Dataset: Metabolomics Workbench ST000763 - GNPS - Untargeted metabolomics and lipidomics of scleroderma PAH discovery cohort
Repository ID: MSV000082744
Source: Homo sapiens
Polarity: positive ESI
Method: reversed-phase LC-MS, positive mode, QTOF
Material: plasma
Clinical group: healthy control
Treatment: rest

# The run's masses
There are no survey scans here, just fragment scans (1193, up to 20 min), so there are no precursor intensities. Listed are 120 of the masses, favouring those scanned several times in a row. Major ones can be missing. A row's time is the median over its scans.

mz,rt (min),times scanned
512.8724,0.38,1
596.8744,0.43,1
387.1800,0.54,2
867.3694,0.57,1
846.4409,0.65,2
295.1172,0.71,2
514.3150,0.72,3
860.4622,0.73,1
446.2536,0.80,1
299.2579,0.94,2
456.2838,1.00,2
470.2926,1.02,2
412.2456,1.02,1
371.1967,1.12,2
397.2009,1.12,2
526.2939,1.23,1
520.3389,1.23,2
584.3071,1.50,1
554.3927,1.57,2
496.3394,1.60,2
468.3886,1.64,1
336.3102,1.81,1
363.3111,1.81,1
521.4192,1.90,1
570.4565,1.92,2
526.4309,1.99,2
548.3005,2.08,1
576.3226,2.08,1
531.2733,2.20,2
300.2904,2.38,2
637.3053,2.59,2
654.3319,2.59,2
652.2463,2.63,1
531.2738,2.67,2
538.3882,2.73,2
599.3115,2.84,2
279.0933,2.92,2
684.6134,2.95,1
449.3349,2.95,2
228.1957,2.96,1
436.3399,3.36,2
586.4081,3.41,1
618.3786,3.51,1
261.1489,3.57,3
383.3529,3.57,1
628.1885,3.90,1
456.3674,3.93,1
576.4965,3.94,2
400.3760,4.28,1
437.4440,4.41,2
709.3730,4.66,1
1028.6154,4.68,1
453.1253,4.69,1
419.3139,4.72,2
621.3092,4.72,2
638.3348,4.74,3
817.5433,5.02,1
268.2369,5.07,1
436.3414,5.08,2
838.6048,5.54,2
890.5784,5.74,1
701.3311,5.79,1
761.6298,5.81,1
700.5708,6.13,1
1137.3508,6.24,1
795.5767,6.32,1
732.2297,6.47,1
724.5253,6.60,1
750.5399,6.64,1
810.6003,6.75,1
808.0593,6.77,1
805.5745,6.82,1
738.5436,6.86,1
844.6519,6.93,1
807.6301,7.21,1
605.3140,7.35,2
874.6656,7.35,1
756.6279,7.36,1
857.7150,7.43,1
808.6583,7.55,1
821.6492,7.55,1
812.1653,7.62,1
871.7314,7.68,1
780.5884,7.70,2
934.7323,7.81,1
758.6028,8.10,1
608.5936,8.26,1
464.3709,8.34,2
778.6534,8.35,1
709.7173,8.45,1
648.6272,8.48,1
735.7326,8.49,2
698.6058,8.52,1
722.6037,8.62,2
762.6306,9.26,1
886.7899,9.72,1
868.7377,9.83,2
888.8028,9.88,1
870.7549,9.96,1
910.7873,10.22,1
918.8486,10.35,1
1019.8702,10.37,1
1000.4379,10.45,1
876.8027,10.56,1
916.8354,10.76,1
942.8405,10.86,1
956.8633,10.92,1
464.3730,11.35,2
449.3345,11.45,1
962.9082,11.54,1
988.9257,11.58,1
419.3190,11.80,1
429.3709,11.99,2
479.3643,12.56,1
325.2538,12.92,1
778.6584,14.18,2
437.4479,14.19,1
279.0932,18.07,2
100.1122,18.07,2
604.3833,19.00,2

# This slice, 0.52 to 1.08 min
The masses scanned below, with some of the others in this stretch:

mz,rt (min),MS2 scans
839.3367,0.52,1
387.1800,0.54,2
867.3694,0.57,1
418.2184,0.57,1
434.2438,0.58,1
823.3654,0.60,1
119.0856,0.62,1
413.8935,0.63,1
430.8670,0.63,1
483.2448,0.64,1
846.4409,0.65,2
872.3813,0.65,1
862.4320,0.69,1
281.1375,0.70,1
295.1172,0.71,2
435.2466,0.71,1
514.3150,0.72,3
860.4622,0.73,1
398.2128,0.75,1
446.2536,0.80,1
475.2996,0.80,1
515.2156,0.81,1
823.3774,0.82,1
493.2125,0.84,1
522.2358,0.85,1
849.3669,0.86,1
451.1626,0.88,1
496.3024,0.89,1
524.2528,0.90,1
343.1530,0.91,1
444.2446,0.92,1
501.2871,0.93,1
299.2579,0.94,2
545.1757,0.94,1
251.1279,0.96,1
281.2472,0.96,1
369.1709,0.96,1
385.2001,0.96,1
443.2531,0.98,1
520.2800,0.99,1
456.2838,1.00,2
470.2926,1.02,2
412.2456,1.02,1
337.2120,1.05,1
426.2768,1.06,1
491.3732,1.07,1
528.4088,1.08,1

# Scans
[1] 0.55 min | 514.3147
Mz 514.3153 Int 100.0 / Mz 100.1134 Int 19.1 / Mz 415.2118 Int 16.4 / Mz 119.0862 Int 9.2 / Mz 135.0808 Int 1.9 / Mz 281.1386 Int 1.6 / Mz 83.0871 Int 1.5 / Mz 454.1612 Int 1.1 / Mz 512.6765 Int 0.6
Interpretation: Ranked ion formulas (unconfirmed): C30H44NO6+, score 0.30. Fragments with one fitting formula: 119.0862 C9H11+, 100.1134 C6H14N+.

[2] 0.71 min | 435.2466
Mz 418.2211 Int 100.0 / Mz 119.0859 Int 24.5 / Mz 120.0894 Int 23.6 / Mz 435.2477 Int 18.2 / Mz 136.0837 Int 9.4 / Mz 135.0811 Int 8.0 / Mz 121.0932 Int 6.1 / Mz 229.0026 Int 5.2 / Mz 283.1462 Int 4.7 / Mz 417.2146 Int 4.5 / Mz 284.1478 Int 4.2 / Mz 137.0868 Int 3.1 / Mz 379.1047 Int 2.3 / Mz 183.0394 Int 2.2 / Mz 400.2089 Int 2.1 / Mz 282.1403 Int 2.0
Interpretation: Precursor loses NH3 to 418.2211. Fragments with one fitting formula: 119.0859 C9H11+.

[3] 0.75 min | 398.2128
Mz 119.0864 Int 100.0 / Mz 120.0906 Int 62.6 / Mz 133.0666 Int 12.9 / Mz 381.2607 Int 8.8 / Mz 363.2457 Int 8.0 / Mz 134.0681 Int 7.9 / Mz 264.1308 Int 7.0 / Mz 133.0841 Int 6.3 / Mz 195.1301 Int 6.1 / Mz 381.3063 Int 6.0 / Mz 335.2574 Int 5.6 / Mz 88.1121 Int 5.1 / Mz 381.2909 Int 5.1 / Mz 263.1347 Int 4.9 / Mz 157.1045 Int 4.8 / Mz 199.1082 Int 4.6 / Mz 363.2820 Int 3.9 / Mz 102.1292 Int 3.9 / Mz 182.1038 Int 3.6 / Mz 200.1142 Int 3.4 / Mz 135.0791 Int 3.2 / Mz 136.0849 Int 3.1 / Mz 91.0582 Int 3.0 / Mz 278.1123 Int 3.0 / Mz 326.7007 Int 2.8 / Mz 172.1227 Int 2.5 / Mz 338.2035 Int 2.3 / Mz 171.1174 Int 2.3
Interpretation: Fragments with one fitting formula: 119.0864 C9H11+, 88.1121 C5H14N+.

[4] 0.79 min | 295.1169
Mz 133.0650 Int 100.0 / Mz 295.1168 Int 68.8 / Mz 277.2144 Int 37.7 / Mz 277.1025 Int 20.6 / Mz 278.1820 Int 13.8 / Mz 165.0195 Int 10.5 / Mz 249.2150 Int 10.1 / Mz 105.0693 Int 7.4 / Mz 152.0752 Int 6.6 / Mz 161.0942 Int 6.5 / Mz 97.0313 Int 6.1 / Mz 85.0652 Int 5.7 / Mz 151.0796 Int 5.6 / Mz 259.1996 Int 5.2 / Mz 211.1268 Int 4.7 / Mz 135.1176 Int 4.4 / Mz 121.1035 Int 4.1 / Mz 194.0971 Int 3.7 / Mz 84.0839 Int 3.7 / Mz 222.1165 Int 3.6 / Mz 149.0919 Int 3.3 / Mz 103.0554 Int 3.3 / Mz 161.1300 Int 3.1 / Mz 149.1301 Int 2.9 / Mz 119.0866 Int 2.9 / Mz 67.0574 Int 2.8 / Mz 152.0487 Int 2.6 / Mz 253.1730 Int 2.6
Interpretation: Tentative composition C15H19O6+. A better scan would help confirm this.
Peak formulas, by exact mass: 295.1168 = C15H19O6+ (precursor) | 165.0195 = C8H5O4+ loss of C7H14O2 | 135.1176 = C10H15+ loss of C5H4O6 | 133.0650 = C9H9O+ loss of C6H10O5 | 105.0693 = C8H9+ loss of C7H10O6 | 85.0652 = C5H9O+

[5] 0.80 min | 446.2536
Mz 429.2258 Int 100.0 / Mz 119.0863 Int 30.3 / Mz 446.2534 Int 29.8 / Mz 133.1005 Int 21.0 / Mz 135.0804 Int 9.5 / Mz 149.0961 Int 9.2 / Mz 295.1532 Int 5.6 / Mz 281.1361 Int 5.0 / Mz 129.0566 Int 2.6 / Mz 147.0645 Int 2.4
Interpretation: Tentative composition C25H36NO6+. This ion alone may not settle the call.
Peak formulas, by exact mass: 446.2534 = C25H36NO6+ (precursor) | 429.2258 = C25H33O6+ loss of NH3 | 295.1532 = C16H23O5+ loss of C9H13NO | 149.0961 = C10H13O+ | 135.0804 = C9H11O+ | 133.1005 = C10H13+ | 119.0863 = C9H11+

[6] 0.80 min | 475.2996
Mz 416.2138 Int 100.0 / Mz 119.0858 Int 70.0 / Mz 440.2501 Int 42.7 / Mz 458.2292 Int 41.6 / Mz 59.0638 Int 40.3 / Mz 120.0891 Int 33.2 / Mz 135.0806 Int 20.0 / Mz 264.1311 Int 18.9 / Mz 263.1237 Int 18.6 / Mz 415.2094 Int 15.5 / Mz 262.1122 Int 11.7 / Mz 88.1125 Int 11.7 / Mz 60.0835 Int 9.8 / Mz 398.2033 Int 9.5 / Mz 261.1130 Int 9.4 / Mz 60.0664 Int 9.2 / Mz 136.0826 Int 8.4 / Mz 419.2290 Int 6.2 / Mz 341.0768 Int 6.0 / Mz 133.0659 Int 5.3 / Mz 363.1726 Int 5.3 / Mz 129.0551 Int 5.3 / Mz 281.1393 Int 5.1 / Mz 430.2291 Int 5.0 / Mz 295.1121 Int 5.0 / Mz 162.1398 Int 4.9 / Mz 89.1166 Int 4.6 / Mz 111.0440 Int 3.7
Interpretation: Fragments with one fitting formula: 119.0858 C9H11+, 88.1125 C5H14N+.

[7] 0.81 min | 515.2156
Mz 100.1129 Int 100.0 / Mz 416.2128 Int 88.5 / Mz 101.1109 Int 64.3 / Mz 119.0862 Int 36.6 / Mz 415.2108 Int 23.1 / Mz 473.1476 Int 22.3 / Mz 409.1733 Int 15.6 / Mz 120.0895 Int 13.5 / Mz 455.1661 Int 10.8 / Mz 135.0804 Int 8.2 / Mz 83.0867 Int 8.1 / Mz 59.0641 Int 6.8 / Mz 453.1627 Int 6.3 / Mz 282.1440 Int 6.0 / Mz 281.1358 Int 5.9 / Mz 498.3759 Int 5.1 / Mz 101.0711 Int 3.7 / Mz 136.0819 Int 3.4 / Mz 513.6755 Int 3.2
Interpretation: Fragments with one fitting formula: 119.0862 C9H11+, 100.1129 C6H14N+, 83.0867 C6H11+.

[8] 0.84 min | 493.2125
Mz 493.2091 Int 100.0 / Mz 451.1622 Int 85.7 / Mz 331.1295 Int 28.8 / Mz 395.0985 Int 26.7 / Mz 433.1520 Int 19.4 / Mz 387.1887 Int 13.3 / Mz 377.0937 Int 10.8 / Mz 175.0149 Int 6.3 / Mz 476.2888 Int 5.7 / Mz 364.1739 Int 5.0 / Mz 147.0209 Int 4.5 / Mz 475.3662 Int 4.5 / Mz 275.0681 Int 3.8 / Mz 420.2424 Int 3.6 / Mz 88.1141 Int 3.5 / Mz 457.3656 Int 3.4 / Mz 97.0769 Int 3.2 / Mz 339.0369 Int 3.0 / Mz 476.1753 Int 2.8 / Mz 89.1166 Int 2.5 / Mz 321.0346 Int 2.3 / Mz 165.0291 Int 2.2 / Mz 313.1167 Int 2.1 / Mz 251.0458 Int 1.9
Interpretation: Tentative composition C22H39O8P2+. This ion alone may not settle the call.
Peak formulas, by exact mass: 493.2091 = C22H39O8P2+ (precursor) | 451.1622 = C19H33O8P2+ loss of C3H6 | 433.1520 = C19H31O7P2+ loss of C3H8O | 377.0937 = C15H23O7P2+ loss of C7H16O | 175.0149 = C6H8O4P+ | 147.0209 = C5H8O3P+

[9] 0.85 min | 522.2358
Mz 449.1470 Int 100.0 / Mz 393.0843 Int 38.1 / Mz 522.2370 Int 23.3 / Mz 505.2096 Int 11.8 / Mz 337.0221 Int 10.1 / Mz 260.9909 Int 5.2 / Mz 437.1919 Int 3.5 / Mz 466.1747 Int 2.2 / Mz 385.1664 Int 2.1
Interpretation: Ranked ion formulas (unconfirmed): C30H33N3NaO4+, score 0.19; C26H36NO10+, score 0.13. Precursor loses NH3 to 505.2096.

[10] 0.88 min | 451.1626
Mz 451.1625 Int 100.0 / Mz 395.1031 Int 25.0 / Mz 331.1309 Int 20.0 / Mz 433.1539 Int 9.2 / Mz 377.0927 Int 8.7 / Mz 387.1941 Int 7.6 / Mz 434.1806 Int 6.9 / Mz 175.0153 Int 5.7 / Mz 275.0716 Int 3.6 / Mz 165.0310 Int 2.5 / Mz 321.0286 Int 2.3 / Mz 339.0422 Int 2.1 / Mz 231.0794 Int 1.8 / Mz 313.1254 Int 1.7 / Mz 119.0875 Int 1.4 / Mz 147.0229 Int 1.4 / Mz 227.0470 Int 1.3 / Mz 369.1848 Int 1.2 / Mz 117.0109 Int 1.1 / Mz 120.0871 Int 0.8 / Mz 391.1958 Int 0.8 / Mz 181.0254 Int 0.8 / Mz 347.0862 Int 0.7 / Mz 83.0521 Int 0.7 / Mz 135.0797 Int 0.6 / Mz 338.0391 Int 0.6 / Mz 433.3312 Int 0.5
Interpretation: Ranked ion formulas (unconfirmed): C21H28N2O7P+, score 0.59. If right, neutral C21H27N2O7P, [M+H]+. Under C21H28N2O7P+: fragments: 433.1539 C21H26N2O6P+, 395.1031 C17H20N2O7P+, 377.0927 C17H18N2O6P+, 321.0286 C13H10N2O6P+, 275.0716 C18H11O3+. Precursor loses H2O to 433.1539, C4H8 to 395.1031.

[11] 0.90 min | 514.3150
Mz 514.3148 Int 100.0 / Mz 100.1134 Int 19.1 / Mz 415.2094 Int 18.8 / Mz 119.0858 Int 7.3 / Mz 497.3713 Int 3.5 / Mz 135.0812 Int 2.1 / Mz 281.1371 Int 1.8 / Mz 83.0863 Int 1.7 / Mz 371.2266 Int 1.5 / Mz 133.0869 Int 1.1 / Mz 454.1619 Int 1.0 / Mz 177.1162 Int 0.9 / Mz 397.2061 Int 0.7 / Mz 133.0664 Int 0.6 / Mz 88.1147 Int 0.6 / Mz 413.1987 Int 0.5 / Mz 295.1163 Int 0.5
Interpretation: Ranked ion formulas (unconfirmed): C30H44NO6+, score 0.29. Fragments with one fitting formula: 119.0858 C9H11+, 100.1134 C6H14N+, 83.0863 C6H11+.

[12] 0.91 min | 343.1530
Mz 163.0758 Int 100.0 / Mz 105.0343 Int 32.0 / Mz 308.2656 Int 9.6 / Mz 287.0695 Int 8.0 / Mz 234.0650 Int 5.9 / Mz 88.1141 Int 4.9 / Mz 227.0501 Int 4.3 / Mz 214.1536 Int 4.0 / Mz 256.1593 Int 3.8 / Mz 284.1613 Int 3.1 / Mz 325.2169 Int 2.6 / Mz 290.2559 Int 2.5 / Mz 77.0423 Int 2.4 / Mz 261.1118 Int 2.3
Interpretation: Tentative composition C20H23O5+. This ion alone may not settle the call.
Peak formulas, by exact mass: 163.0758 = C10H11O2+ loss of C10H12O3 | 105.0343 = C7H5O+

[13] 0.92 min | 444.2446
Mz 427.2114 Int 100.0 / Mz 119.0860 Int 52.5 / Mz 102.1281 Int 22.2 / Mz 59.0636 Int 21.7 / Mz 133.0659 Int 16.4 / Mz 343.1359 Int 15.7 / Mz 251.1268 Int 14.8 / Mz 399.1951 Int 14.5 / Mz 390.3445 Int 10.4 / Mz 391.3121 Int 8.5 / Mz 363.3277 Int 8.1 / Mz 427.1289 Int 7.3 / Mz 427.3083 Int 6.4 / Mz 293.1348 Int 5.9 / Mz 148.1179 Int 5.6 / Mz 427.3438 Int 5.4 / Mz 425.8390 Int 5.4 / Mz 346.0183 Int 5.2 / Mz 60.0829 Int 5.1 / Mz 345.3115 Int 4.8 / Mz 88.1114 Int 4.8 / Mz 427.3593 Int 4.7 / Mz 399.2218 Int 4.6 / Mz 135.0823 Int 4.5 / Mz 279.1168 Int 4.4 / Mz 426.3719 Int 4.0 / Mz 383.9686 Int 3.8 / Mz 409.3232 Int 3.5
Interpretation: Fragments with one fitting formula: 119.0860 C9H11+, 102.1281 C6H16N+.

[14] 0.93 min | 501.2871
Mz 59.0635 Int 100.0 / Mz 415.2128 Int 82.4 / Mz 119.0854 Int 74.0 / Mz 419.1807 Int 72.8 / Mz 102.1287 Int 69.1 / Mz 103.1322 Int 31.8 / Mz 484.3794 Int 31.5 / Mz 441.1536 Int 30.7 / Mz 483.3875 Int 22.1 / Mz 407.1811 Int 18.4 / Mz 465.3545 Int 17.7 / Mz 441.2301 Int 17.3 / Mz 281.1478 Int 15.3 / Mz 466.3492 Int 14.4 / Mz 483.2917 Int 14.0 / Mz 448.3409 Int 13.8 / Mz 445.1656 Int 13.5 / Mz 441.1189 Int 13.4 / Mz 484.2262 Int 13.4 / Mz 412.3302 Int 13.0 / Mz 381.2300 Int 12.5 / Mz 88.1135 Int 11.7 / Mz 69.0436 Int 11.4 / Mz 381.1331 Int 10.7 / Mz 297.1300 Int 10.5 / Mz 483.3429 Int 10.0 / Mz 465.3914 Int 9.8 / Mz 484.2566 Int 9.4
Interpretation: Fragments with one fitting formula: 119.0854 C9H11+, 102.1287 C6H16N+, 69.0436 C3H5N2+.

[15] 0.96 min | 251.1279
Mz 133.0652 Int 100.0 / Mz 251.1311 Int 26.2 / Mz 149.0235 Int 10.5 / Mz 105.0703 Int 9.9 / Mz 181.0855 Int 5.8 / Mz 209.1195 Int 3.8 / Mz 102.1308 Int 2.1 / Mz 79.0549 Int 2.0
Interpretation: C14H19O4+; most likely C14H18O4 as [M+H]+. No structure assigned.
Peak formulas, by exact mass: 181.0855 = C10H13O3+ loss of C4H6O | 149.0235 = C8H5O3+ loss of C6H14O | 133.0652 = C9H9O+ loss of C5H10O3 | 105.0703 = C8H9+ loss of C6H10O4

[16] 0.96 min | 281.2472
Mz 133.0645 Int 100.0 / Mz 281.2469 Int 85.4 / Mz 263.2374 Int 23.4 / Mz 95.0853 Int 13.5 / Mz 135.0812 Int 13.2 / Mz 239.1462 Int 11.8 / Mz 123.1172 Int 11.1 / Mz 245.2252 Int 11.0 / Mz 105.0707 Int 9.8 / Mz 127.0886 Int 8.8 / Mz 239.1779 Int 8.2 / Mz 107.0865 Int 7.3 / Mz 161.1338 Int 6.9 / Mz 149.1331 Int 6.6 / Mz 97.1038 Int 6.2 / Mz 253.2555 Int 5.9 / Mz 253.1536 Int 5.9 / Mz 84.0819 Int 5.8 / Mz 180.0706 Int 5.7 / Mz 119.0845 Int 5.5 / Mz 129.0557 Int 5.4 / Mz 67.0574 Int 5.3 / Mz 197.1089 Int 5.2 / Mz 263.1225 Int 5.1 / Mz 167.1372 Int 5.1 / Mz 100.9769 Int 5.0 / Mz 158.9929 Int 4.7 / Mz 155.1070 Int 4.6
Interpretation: Ion formula C18H33O2+; adduct and structure open.

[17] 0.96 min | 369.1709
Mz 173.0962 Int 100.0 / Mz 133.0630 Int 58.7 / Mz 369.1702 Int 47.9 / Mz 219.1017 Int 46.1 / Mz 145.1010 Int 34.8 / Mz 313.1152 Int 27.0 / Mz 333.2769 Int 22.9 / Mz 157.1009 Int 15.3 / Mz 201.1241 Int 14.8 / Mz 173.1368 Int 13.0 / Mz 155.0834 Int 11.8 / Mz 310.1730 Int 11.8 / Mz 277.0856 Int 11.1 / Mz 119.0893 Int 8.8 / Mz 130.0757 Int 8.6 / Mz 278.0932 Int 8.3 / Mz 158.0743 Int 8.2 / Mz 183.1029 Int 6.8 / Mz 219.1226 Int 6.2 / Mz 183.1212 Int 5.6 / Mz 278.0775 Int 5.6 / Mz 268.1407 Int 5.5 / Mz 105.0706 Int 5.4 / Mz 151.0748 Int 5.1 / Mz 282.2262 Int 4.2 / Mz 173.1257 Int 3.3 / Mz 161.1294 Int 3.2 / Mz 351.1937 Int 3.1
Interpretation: Fragments with one fitting formula: 145.1010 C11H13+, 105.0706 C8H9+.

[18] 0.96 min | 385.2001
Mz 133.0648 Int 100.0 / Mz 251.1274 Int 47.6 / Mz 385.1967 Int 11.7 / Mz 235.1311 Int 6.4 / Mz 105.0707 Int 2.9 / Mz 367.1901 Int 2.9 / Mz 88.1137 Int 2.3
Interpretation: C23H29O5+; most likely C23H28O5 as [M+H]+. No structure assigned.
Peak formulas, by exact mass: 385.1967 = C23H29O5+ (precursor) | 251.1274 = C14H19O4+ loss of C9H10O | 133.0648 = C9H9O+

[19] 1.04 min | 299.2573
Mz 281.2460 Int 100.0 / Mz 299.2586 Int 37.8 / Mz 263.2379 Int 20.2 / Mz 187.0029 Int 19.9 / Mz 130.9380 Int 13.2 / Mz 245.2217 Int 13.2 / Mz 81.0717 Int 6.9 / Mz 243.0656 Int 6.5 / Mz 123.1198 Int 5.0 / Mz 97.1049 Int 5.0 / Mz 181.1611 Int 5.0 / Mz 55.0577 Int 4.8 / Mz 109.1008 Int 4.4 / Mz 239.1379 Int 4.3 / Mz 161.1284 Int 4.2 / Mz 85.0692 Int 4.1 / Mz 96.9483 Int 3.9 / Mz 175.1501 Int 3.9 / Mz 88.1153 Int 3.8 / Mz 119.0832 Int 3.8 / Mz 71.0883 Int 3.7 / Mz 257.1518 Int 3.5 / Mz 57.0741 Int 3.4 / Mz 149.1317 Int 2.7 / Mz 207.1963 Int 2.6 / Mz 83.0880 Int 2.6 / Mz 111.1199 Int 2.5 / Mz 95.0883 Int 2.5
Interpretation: C18H35O3+; most likely C18H34O3 as [M+H]+. No structure assigned. A better scan would help confirm this.
Peak formulas, by exact mass: 299.2586 = C18H35O3+ (precursor) | 281.2460 = C18H33O2+ loss of H2O | 263.2379 = C18H31O+ loss of 2 H2O | 109.1008 = C8H13+ loss of C10H22O3
Ranked candidates: 10-Oxooctadecanoic acid, CCCCCCCCC(=O)CCCCCCCCC(=O)O as [M+H]+ 0.20 | 8-[3-(2-hydroxyoctyl)oxiran-2-yl]octanal, CCCCCCC(O)CC1OC1CCCCCCCC=O as [M+H]+ 0.11 | 9-Oxooctadecanoic acid, CCCCCCCCCC(=O)CCCCCCCC(=O)O as [M+H]+ 0.05 | 12-Oxooctadecanoic acid, CCCCCCC(=O)CCCCCCCCCCC(=O)O as [M+H]+ 0.05 | 9,10-Dihydroxystearic acid, CCCCCCCCC(O)C(O)CCCCCCCC(=O)O as [M+H-H2O]+ 0.04 | other 0.55

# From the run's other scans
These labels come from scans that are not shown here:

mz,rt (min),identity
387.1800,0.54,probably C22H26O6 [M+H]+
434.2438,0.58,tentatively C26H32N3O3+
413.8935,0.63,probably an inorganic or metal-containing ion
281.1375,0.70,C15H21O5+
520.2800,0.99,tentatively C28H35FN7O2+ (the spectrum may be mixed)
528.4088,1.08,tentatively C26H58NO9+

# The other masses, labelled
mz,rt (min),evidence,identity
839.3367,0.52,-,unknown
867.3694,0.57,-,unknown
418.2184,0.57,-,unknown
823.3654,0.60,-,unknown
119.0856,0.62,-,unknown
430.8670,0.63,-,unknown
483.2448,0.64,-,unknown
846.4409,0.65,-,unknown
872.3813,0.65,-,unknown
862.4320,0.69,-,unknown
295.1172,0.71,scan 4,tentatively C15H19O6+
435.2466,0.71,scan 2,unknown
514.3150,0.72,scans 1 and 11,unknown
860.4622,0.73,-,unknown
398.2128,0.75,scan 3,unknown
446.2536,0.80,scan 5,tentatively C25H36NO6+
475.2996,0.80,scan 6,unknown
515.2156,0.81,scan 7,unknown
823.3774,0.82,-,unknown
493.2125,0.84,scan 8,tentatively C22H39O8P2+
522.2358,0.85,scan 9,unknown
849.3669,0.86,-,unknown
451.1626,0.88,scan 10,unknown
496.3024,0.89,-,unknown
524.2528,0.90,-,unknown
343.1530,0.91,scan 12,tentatively C20H23O5+
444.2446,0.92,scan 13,unknown
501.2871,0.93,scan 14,unknown
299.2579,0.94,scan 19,probably C18H34O3 [M+H]+
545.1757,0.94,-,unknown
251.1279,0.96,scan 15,probably C14H18O4 [M+H]+
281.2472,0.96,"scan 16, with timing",probably [M+H-H2O]+ of the molecule that gives 299.2579 (C18H34O3)
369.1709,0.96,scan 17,unknown
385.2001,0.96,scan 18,probably C23H28O5 [M+H]+
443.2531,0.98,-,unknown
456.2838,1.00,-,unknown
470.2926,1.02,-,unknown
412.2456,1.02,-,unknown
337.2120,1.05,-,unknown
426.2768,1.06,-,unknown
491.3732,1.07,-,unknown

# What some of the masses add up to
- At 0.94 min, 2 masses probably come from one molecule, C18H34O3: 299.2579 [M+H]+ and 281.2472 [M+H-H2O]+.